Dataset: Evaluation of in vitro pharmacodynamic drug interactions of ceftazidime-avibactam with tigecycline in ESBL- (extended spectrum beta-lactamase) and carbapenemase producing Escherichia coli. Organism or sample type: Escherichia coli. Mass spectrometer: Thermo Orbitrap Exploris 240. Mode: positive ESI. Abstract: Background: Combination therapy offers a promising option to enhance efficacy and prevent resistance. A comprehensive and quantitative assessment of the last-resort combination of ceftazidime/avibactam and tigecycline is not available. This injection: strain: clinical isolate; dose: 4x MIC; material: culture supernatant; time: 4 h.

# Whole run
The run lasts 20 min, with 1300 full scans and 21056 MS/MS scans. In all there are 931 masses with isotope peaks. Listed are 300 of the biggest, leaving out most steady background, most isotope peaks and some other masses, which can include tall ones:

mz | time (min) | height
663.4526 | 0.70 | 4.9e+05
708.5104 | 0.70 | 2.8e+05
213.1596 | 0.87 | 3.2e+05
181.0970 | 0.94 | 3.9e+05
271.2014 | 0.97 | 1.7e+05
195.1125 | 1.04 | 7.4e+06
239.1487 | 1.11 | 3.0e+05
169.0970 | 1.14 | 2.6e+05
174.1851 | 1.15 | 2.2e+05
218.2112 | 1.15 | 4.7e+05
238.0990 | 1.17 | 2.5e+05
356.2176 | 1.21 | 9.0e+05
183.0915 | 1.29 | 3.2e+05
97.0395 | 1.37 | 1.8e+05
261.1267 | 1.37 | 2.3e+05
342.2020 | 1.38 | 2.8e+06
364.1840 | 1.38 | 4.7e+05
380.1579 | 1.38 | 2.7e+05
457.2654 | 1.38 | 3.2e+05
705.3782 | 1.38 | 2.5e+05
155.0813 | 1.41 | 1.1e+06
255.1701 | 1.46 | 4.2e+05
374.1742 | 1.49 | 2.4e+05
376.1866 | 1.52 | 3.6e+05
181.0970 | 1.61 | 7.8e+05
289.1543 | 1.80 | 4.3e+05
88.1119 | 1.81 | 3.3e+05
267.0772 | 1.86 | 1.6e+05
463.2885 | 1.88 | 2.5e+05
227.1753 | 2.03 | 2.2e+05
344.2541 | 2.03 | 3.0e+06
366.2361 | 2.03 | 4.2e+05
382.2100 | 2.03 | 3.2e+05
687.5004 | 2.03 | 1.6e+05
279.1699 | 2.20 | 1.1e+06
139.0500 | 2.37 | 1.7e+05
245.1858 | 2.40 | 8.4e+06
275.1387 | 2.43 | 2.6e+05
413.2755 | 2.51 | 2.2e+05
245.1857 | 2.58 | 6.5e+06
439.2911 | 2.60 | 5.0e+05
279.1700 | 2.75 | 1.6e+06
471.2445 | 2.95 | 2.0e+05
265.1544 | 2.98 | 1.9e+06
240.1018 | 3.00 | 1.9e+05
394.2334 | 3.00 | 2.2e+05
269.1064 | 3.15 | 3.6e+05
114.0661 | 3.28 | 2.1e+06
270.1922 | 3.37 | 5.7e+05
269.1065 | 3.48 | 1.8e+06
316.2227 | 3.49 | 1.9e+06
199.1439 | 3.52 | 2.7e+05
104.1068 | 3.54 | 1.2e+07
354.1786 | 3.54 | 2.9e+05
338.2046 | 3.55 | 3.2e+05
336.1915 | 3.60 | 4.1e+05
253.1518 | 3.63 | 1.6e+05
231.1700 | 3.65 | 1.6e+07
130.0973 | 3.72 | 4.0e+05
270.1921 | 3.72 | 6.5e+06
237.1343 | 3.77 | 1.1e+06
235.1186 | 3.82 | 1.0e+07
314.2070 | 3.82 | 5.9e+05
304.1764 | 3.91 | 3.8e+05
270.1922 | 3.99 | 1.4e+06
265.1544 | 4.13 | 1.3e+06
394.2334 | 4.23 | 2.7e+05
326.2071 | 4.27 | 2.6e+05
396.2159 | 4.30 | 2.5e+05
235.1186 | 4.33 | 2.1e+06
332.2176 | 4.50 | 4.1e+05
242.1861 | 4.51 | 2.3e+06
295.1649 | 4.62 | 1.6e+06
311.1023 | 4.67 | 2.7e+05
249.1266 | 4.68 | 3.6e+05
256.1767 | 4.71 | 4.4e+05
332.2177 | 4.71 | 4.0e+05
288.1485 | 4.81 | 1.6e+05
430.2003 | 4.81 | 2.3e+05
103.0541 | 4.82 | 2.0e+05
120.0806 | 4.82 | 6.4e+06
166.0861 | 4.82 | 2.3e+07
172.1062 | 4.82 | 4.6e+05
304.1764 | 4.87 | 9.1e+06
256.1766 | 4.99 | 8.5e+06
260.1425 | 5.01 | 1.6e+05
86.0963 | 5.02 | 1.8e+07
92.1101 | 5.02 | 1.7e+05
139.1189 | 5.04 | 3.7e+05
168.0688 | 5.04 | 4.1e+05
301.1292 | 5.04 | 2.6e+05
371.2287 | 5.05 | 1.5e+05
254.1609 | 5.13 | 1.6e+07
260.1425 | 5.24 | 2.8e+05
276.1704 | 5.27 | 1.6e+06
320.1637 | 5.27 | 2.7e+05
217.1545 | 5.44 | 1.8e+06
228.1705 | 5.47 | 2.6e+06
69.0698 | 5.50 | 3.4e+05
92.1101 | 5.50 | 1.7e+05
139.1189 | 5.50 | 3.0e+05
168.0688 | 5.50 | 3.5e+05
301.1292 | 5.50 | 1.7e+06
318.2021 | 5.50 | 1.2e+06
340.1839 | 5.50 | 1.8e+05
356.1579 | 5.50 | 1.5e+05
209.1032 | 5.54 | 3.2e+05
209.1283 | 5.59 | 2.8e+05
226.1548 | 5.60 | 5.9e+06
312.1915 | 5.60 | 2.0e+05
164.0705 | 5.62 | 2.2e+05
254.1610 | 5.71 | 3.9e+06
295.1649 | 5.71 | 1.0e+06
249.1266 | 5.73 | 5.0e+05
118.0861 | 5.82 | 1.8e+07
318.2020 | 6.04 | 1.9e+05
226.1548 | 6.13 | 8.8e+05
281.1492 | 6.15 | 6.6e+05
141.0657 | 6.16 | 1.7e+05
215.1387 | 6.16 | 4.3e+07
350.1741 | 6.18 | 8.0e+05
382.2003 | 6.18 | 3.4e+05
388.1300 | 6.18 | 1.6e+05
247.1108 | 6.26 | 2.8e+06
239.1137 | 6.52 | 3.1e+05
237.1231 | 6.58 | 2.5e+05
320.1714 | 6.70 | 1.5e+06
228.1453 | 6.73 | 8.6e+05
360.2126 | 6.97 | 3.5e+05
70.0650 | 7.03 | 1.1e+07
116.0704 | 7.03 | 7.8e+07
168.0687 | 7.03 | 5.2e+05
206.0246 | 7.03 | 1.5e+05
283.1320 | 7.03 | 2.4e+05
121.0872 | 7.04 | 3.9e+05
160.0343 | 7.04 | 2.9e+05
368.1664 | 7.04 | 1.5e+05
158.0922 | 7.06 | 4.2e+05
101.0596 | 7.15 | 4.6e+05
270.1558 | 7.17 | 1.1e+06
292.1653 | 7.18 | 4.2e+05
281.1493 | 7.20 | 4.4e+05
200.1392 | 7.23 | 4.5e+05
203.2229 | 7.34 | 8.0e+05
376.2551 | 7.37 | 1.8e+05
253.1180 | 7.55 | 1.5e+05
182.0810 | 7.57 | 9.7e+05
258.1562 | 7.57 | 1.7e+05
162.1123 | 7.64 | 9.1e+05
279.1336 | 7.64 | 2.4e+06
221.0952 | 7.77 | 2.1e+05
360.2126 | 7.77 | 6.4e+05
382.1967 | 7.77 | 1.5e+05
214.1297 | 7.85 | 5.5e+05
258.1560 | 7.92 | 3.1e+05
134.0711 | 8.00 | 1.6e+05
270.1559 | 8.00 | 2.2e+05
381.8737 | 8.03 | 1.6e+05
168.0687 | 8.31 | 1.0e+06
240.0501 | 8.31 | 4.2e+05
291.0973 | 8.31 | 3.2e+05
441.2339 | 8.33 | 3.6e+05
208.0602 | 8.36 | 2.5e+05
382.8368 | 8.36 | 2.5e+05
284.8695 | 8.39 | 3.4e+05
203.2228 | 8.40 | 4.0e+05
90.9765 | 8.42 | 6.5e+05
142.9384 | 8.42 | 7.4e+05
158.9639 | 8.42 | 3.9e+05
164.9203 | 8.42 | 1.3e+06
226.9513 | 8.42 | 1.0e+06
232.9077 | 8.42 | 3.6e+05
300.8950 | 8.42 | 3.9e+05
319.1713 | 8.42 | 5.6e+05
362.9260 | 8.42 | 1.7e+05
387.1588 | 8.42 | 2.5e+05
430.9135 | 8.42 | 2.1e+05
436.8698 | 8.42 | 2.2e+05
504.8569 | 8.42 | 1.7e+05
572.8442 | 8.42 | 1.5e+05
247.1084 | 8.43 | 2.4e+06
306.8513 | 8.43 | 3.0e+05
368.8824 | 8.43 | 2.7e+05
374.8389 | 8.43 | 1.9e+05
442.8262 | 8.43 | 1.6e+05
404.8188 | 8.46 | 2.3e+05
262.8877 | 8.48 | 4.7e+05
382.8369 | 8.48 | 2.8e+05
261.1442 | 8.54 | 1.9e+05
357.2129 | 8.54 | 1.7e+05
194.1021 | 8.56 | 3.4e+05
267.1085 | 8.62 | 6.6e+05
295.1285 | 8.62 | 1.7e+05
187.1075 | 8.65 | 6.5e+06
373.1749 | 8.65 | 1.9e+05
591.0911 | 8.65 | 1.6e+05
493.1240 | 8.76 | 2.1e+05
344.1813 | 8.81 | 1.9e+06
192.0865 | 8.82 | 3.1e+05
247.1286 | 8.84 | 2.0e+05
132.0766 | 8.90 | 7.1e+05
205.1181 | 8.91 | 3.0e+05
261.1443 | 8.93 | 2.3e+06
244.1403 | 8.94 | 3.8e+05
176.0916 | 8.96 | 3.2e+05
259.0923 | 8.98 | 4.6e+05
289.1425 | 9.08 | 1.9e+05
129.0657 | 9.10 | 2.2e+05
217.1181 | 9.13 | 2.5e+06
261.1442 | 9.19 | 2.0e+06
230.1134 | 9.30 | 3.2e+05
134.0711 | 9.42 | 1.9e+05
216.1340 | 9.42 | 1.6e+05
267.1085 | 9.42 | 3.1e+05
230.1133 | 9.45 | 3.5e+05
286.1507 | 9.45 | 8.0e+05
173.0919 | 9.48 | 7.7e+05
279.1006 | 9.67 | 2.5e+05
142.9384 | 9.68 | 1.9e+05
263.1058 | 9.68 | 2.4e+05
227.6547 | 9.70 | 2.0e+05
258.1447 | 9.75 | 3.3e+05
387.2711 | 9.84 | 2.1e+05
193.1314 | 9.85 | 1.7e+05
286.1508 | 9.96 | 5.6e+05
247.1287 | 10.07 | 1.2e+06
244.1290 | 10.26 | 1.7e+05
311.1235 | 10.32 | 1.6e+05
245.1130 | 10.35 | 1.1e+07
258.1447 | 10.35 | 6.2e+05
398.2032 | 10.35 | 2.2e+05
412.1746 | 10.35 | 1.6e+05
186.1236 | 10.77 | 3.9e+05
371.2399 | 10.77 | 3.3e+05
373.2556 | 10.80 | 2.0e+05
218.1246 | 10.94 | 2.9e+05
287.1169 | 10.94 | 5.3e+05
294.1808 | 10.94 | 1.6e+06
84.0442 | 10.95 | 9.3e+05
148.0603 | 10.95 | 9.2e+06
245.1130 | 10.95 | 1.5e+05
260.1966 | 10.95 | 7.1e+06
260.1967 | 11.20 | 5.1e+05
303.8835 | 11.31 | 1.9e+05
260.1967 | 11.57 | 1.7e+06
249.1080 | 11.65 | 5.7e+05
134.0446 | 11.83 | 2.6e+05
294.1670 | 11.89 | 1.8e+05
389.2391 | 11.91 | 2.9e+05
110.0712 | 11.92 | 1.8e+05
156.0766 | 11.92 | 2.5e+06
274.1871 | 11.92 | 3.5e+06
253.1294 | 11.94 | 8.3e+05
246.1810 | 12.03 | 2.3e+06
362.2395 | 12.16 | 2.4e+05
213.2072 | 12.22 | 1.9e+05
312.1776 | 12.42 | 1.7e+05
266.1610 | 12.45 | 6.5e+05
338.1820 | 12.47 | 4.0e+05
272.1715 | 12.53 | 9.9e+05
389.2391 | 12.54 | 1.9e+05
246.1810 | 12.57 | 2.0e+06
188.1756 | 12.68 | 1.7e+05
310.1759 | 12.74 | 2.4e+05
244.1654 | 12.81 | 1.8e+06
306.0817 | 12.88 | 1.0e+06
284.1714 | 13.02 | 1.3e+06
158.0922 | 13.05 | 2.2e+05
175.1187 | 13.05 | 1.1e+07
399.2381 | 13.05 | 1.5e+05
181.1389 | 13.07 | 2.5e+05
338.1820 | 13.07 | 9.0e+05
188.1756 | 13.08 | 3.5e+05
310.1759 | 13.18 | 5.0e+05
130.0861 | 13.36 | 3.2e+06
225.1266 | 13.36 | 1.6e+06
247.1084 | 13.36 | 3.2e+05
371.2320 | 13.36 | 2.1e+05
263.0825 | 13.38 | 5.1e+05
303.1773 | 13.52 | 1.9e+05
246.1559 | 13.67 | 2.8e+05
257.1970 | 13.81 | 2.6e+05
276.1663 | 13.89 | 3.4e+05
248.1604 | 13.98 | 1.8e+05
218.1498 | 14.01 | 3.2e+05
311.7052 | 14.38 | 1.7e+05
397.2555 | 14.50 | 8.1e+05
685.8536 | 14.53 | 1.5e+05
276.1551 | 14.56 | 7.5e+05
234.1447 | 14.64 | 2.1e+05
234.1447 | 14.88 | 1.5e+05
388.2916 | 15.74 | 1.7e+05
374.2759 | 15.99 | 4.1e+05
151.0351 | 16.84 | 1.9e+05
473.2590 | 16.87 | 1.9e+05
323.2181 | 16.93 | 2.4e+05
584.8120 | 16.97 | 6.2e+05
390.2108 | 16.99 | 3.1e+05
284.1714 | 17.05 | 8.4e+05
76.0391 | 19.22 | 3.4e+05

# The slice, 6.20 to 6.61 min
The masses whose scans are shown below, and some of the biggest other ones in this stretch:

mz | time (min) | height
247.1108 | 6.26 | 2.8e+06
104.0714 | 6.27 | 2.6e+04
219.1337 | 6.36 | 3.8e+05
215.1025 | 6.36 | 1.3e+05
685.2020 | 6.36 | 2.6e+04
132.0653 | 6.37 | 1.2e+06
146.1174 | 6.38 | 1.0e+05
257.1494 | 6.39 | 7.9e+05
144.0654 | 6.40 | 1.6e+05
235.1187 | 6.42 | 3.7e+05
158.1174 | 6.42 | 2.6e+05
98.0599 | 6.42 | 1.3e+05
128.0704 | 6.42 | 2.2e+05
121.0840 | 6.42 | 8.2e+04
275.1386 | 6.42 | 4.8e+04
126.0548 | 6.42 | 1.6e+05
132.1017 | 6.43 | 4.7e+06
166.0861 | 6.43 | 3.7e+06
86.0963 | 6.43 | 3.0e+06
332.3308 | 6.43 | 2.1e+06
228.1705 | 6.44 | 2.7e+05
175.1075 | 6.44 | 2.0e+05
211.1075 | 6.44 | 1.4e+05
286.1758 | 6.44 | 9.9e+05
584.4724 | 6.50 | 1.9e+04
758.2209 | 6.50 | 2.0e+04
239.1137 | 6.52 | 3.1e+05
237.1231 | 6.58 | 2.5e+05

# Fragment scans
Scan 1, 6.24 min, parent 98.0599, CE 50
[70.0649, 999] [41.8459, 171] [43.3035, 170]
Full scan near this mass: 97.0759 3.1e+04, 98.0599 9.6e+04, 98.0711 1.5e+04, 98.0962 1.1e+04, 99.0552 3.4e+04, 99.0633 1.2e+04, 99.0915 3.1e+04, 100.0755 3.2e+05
The ion is C5H8NO+. This scan alone may not settle the call. Confidence 0.98.
Fragment ions:
- m/z 70.0649 C4H8N+

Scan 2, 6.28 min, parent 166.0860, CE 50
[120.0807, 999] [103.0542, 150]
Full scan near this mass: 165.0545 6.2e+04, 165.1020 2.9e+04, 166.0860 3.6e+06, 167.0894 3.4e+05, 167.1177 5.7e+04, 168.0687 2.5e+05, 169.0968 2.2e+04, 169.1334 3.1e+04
Putatively Phenylalanine (C9H11NO2, [M+H]+): NC(Cc1ccccc1)C(=O)O. Class: Carboxylic acids and derivatives.
Fragment ions:
- m/z 103.0542 C8H7+
- m/z 120.0807 C8H10N+

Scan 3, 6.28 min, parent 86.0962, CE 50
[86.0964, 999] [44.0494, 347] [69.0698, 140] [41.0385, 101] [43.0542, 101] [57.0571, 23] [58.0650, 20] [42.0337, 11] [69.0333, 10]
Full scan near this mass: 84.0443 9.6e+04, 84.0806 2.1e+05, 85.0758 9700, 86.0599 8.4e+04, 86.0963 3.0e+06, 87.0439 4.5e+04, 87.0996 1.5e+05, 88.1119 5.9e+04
The ion is C5H12N+. Possibly formed in the source. Confidence 1.00.
Fragment ions:
- m/z 41.0385 C3H5+
- m/z 43.0542 C3H7+
- m/z 44.0494 C2H6N+
- m/z 58.0650 C3H8N+
- m/z 69.0698 C5H9+
- m/z 86.0964 C5H12N+ precursor

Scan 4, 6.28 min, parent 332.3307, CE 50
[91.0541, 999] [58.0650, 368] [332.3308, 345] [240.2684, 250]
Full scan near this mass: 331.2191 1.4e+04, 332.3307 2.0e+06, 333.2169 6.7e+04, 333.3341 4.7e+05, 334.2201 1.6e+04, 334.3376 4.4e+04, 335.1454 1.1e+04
[M]+ of C23H42N: Benzyl-dimethyl-tetradecylammonium, CCCCCCCCCCCCCC[N+](C)(C)Cc1ccccc1, or an isomer much like it. Confidence 0.97. Class: Benzene and substituted derivatives.
Fragment ions:
- m/z 58.0650 C3H8N+
- m/z 91.0541 C7H7+
- m/z 240.2684 C16H34N+
- m/z 332.3308 C23H42N+ precursor

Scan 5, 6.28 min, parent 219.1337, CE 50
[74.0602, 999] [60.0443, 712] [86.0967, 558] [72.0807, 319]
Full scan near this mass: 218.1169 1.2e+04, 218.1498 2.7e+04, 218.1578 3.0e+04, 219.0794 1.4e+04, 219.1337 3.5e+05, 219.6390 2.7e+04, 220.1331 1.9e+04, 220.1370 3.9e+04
Ion C9H19N2O4+, likely [M+H]+ of C9H18N2O4; structure open. Confidence 0.99. Class: Carboxylic acids and derivatives.
Fragment ions:
- m/z 60.0443 C2H6NO+
- m/z 72.0807 C4H10N+
- m/z 74.0602 C3H8NO+
- m/z 86.0967 C5H12N+

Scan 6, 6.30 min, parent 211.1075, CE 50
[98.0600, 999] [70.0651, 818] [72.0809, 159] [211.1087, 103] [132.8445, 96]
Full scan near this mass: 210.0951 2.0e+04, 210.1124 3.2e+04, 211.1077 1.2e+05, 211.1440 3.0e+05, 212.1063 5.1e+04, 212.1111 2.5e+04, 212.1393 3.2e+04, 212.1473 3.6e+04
The ion is C10H15N2O3+. Confidence 0.92.
Fragment ions:
- m/z 70.0651 C4H8N+
- m/z 72.0809 C4H10N+
- m/z 98.0600 C5H8NO+
- m/z 211.1087 C10H15N2O3+ precursor

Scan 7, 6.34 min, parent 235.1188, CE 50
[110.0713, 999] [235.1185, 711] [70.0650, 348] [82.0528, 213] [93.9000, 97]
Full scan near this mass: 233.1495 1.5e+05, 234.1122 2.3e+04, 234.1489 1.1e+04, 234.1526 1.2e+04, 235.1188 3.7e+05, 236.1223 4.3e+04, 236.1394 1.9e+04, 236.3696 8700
[M+H]+ of C11H14N4O2: Cyclo(his-pro), O=C1C(Cc2cnc[nH]2)N=C(O)C2CCCN12. Confidence 0.96. Class: Carboxylic acids and derivatives.
Fragment ions:
- m/z 70.0650 C4H8N+ pyrrolinium (proline/pyrrolidine immonium)
- m/z 110.0713 C5H8N3+ histidine immonium
- m/z 235.1185 C11H15N4O2+ precursor
Structure candidates for C11H14N4O2 [M+H]+, most likely first:
- 0.96 Cyclo(his-pro), O=C1C(Cc2cnc[nH]2)N=C(O)C2CCCN12
- 0.04 other

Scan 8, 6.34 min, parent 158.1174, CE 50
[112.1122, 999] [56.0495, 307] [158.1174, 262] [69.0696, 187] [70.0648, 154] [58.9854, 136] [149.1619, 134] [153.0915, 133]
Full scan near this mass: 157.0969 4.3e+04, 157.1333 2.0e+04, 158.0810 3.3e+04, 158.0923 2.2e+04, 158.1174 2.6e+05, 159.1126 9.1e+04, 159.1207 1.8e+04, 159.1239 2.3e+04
Ion C8H16NO2+, likely [M+H]+ of C8H15NO2; structure open. Confidence 0.83. Class: Carboxylic acids and derivatives.
Fragment ions:
- m/z 56.0495 C3H6N+
- m/z 69.0696 C5H9+
- m/z 70.0648 C4H8N+
- m/z 112.1122 C7H14N+
- m/z 158.1174 C8H16NO2+ precursor
Structure candidates for C8H15NO2 [M+H]+, most likely first:
- 0.15 2-(ethenylamino)-4-methylpentanoic acid, C=CNC(CC(C)C)C(=O)O
- 0.09 2-methyl-4-(2-methylpropyl)-1,3-oxazolidin-5-one, CC(C)CC1NC(C)OC1=O
- 0.06 2-(pentylideneamino)propanoic acid, CCCCC=NC(C)C(=O)O
- 0.05 C=CNC(C(=O)O)C(C)CC (in silico)
- 0.65 other

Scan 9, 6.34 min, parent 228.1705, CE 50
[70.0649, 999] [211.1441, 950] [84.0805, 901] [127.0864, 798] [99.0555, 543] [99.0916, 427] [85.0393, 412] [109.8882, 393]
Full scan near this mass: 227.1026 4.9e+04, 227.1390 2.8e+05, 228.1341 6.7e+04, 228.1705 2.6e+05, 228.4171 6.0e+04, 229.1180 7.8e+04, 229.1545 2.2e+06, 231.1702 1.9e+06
Ion C11H22N3O2+, likely [M+H]+ of C11H21N3O2; structure open. Confidence 0.75.
Fragment ions:
- m/z 70.0649 C4H8N+
- m/z 84.0805 C5H10N+
- m/z 85.0393 C3H5N2O+
- m/z 99.0555 C4H7N2O+
- m/z 99.0916 C5H11N2+
- m/z 127.0864 C6H11N2O+
- m/z 211.1441 C11H19N2O2+

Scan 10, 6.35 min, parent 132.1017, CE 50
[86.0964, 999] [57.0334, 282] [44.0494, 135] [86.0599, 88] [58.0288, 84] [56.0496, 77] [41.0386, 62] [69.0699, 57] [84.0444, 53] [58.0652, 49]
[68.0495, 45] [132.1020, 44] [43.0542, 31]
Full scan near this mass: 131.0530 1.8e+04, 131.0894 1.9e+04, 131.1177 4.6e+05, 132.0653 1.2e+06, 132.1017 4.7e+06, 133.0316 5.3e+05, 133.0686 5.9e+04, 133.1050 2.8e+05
The ion is C6H14NO2+. Confidence 1.00. Class: Carboxylic acids and derivatives.
Fragment ions:
- m/z 41.0386 C3H5+
- m/z 44.0494 C2H6N+
- m/z 56.0496 C3H6N+
- m/z 57.0334 C3H5O+
- m/z 58.0288 C2H4NO+
- m/z 58.0652 C3H8N+
- m/z 68.0495 C4H6N+
- m/z 69.0699 C5H9+
- m/z 84.0444 C4H6NO+
- m/z 86.0599 C4H8NO+
- m/z 86.0964 C5H12N+
- m/z 132.1020 C6H14NO2+ precursor

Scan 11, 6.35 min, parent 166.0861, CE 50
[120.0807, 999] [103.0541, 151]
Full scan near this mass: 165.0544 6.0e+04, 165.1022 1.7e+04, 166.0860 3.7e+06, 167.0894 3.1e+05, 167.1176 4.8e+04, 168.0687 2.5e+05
Neutral formula C9H11NO2 ([M+H]+); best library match Phenylalanine, SMILES OC(=O)C(N)Cc1ccccc1. Belongs to Organic acids and derivatives > Carboxylic acids and derivatives.
Fragment ions:
- m/z 103.0541 C8H7+
- m/z 120.0807 C8H10N+

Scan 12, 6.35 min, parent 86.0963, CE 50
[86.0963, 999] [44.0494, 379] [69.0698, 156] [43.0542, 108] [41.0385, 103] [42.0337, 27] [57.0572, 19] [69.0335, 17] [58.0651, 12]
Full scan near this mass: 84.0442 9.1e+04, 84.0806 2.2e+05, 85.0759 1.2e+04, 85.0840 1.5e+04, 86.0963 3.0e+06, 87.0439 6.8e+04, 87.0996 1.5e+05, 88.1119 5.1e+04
The ion is C5H12N+. Possibly formed in the source. Confidence 1.00.
Fragment ions:
- m/z 41.0385 C3H5+
- m/z 42.0337 C2H4N+
- m/z 43.0542 C3H7+
- m/z 44.0494 C2H6N+
- m/z 69.0698 C5H9+
- m/z 86.0963 C5H12N+ precursor

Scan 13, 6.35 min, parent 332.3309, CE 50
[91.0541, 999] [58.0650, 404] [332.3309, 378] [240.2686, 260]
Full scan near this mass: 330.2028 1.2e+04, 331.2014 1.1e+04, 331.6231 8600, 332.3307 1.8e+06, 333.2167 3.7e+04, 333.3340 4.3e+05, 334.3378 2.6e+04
The ion is C23H42N+. Confidence 1.00. Class: Benzene and substituted derivatives.
Fragment ions:
- m/z 58.0650 C3H8N+
- m/z 91.0541 C7H7+
- m/z 240.2686 C16H34N+
- m/z 332.3309 C23H42N+ precursor

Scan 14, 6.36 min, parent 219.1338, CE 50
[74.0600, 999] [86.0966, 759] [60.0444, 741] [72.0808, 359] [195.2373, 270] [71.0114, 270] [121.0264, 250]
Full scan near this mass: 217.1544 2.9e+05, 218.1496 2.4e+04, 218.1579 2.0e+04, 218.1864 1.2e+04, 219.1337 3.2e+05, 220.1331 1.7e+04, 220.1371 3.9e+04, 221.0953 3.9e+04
Ion C9H19N2O4+, likely [M+H]+ of C9H18N2O4; structure open. Confidence 0.97. Class: Carboxylic acids and derivatives.
Fragment ions:
- m/z 60.0444 C2H6NO+
- m/z 72.0808 C4H10N+
- m/z 74.0600 C3H8NO+
- m/z 86.0966 C5H12N+

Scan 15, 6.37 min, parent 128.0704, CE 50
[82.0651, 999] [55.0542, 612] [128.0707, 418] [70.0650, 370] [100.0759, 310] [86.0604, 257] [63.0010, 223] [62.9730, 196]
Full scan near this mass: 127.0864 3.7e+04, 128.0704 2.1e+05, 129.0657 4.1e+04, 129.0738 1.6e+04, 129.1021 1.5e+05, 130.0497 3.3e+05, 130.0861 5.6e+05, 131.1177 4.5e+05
The ion is C6H10NO2+. Confidence 1.00.
Fragment ions:
- m/z 55.0542 C4H7+
- m/z 70.0650 C4H8N+
- m/z 82.0651 C5H8N+
- m/z 86.0604 C4H8NO+
- m/z 100.0759 C5H10NO+
- m/z 128.0707 C6H10NO2+ precursor

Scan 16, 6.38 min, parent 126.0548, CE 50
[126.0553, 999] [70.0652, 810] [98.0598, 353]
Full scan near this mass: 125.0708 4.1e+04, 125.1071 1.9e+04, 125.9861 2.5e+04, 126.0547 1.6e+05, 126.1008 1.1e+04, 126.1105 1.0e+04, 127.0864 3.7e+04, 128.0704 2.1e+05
The ion is C6H8NO2+. Confidence 1.00.
Fragment ions:
- m/z 70.0652 C4H8N+
- m/z 98.0598 C5H8NO+
- m/z 126.0553 C6H8NO2+ precursor

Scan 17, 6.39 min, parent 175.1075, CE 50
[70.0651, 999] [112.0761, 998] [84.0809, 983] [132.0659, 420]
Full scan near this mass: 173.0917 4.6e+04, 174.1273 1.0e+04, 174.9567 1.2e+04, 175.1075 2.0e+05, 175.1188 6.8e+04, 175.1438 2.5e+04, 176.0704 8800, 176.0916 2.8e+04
The ion is C7H15N2O3+. Confidence 0.99. Class: Carboxylic acids and derivatives.
Fragment ions:
- m/z 70.0651 C4H8N+
- m/z 84.0809 C5H10N+
- m/z 112.0761 C6H10NO+
- m/z 132.0659 C5H10NO3+
Structure candidates for C7H14N2O3 [M+H]+, most likely first:
- 0.14 N-epsilon-Formyl-L-lysine, NC(CCCCNC=O)C(=O)O
- 0.86 other

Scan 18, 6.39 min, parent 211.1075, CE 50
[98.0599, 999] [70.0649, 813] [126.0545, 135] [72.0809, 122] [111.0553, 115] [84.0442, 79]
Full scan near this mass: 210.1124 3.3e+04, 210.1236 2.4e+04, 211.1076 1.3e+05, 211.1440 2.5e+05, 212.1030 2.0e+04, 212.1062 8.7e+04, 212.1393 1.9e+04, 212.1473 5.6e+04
The ion is C10H15N2O3+. Confidence 0.99.
Fragment ions:
- m/z 70.0649 C4H8N+
- m/z 72.0809 C4H10N+
- m/z 84.0442 C4H6NO+
- m/z 98.0599 C5H8NO+
- m/z 111.0553 C5H7N2O+
- m/z 126.0545 C6H8NO2+
Structure candidates for C10H14N2O3 [M+H]+, most likely first:
- 0.10 Cyclic-Pro-hyp, O=C1C2CC(O)CN2C(=O)C2CCCN12
- 0.90 other

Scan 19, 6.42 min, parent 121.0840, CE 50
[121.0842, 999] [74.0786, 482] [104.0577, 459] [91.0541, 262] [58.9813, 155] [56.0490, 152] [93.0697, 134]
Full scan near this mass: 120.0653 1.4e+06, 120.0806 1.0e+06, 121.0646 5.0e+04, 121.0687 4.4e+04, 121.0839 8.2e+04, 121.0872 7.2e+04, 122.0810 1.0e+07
The ion is C8H10N+. The selected precursor is its M+1 isotope peak. The spectrum may be mixed.

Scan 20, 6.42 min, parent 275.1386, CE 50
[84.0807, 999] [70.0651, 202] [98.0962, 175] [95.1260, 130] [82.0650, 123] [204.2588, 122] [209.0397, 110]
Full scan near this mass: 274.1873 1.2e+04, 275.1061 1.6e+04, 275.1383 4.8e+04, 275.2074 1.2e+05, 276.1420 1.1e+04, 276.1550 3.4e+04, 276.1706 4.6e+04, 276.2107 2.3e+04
Low-mass fragments fit 98.0962 C6H12N+, 84.0807 C5H10N+, 82.0650 C5H8N+, 70.0651 C4H8N+. Commonly read as 84.0807 (lysine or pipecolate immonium), 70.0651 (proline immonium), though other structures fit. No formula scored well. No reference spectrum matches. The spectrum may be mixed.

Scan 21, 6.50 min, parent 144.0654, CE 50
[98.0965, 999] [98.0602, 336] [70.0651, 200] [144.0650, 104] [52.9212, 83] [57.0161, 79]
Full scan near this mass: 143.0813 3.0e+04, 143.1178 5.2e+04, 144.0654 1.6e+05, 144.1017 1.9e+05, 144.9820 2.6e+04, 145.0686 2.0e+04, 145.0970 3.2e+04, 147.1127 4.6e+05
Ion C6H10NO3+, likely [M+H]+ of C6H9NO3; structure open. Much of the strong signal is not assigned to this ion. The spectrum may be mixed.

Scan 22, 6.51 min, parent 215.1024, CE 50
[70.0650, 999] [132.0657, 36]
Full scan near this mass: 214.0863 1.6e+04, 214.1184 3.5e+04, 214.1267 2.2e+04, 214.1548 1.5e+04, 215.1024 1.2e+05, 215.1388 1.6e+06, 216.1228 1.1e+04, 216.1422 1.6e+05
Ion C9H15N2O4+, likely [M+H]+ of C9H14N2O4; structure open. Confidence 0.88. Class: Carboxylic acids and derivatives. The spectrum may be mixed.
Fragment ions:
- m/z 70.0650 C4H8N+

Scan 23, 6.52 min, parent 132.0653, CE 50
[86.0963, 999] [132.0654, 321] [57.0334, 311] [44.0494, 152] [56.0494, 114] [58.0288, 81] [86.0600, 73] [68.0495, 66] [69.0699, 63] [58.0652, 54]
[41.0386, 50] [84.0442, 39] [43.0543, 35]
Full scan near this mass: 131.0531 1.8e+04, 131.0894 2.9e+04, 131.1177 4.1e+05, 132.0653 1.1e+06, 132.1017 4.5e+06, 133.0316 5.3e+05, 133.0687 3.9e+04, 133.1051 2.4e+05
The ion is C5H10NO3+. Much of the strong signal is not assigned to this ion. The spectrum may be mixed.

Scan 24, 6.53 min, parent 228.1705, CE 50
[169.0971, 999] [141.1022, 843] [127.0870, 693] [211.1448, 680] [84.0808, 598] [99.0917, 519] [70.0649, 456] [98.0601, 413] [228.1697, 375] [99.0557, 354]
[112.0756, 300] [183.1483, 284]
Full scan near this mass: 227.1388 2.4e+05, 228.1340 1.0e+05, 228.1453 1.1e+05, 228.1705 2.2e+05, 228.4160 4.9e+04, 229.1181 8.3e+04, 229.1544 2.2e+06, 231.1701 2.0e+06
Tentative composition C11H22N3O2+. Confidence 0.87. The spectrum may be mixed.
Fragment ions:
- m/z 70.0649 C4H8N+
- m/z 84.0808 C5H10N+
- m/z 98.0601 C5H8NO+
- m/z 99.0557 C4H7N2O+
- m/z 99.0917 C5H11N2+
- m/z 112.0756 C6H10NO+
- m/z 127.0870 C6H11N2O+
- m/z 141.1022 C7H13N2O+
- m/z 169.0971 C8H13N2O2+
- m/z 183.1483 C10H19N2O+
- m/z 211.1448 C11H19N2O2+
- m/z 228.1697 C11H22N3O2+ precursor

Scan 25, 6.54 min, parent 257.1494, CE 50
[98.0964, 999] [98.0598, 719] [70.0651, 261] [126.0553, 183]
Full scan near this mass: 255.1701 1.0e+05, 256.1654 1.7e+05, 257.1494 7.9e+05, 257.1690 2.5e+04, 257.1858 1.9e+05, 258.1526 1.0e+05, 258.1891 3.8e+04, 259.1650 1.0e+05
Ion C12H21N2O4+, likely [M+H]+ of C12H20N2O4; structure open. Confidence 0.89. Class: Carboxylic acids and derivatives.
Fragment ions:
- m/z 70.0651 C4H8N+
- m/z 98.0598 C5H8NO+
- m/z 98.0964 C6H12N+
- m/z 126.0553 C6H8NO2+

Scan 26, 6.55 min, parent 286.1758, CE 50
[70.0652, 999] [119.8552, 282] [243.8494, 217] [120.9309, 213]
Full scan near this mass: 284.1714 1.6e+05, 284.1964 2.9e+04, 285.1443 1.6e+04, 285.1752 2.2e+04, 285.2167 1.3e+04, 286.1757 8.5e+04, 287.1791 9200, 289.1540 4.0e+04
Tentative composition C13H24N3O4+. This scan alone may not settle the call. Confidence 0.87.
Fragment ions:
- m/z 70.0652 C4H8N+
Structure candidates for C13H23N3O4 [M+H]+, most likely first:
- 0.07 Leu-Pro-Gly, CC(C)CC(N)C(=O)N1CCCC1C(=O)NCC(=O)O
- 0.03 CCC(C)C1NC(=O)COC(=O)C(CCCN)NC1=O (in silico)
- 0.90 other

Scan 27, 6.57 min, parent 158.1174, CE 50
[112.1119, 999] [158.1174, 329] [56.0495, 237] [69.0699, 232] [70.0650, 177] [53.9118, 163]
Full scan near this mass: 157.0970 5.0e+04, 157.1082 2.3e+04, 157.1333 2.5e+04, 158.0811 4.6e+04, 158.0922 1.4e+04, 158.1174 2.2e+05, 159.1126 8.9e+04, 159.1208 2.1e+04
Ion C8H16NO2+, likely [M+H]+ of C8H15NO2; structure open. Confidence 0.88. Class: Carboxylic acids and derivatives.
Fragment ions:
- m/z 56.0495 C3H6N+
- m/z 69.0699 C5H9+
- m/z 70.0650 C4H8N+
- m/z 112.1119 C7H14N+
- m/z 158.1174 C8H16NO2+ precursor

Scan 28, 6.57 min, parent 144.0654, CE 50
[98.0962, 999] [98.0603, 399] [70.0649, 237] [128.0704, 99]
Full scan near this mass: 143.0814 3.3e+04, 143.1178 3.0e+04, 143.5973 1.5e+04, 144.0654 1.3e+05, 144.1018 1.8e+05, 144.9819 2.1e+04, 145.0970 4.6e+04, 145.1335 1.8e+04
The ion is C6H10NO3+. Much of the strong signal is not assigned to this ion. The spectrum may be mixed.

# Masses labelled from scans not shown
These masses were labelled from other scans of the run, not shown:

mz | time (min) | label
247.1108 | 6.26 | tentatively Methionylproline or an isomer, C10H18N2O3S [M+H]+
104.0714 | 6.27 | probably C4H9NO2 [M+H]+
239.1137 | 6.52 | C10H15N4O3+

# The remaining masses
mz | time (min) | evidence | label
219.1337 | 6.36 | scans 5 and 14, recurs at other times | probably C9H18N2O4 [M+H]+ (perhaps background, or a peak's tail)
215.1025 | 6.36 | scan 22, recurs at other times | probably C9H14N2O4 [M+H]+ (the spectrum may be mixed) (perhaps background, or a peak's tail)
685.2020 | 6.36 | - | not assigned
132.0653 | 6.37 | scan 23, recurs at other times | probably C5H10NO3+ (the spectrum may be mixed) (perhaps background, or a peak's tail)
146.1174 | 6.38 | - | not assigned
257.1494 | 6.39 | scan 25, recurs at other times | probably C12H20N2O4 [M+H]+ (perhaps background, or a peak's tail)
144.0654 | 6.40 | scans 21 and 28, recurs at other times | probably C6H9NO3 [M+H]+ (the spectrum may be mixed) (perhaps background, or a peak's tail)
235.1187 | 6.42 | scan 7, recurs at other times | Cyclo(his-pro), C11H14N4O2 [M+H]+ (perhaps background, or a peak's tail)
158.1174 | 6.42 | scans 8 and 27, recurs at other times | probably C8H15NO2 [M+H]+ (perhaps background, or a peak's tail)
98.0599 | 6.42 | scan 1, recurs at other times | probably C5H8NO+ (perhaps background, or a peak's tail)
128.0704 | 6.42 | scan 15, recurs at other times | C6H10NO2+ (perhaps background, or a peak's tail)
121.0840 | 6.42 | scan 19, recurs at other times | perhaps an isotope peak of C8H10N+ (perhaps background, or a peak's tail)
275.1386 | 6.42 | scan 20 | not assigned
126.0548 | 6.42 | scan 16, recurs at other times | C6H8NO2+ (perhaps background, or a peak's tail)
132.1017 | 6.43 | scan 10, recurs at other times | C6H14NO2+ (perhaps background, or a peak's tail)
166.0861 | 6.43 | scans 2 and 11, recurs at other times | putatively Phenylalanine, C9H11NO2 [M+H]+ (perhaps background, or a peak's tail)
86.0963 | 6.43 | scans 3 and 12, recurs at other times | C5H12N+ (perhaps background, or a peak's tail)
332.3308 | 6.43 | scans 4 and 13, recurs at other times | Benzyl-dimethyl-tetradecylammonium or an isomer, C23H42N [M]+, usually a lab contaminant (perhaps background, or a peak's tail)
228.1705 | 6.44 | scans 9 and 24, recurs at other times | probably C11H21N3O2 [M+H]+ (perhaps background, or a peak's tail)
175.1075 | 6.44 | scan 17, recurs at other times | C7H15N2O3+ (perhaps background, or a peak's tail)
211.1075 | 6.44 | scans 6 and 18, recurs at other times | C10H15N2O3+ (perhaps background, or a peak's tail)
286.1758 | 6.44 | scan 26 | tentatively C13H24N3O4+
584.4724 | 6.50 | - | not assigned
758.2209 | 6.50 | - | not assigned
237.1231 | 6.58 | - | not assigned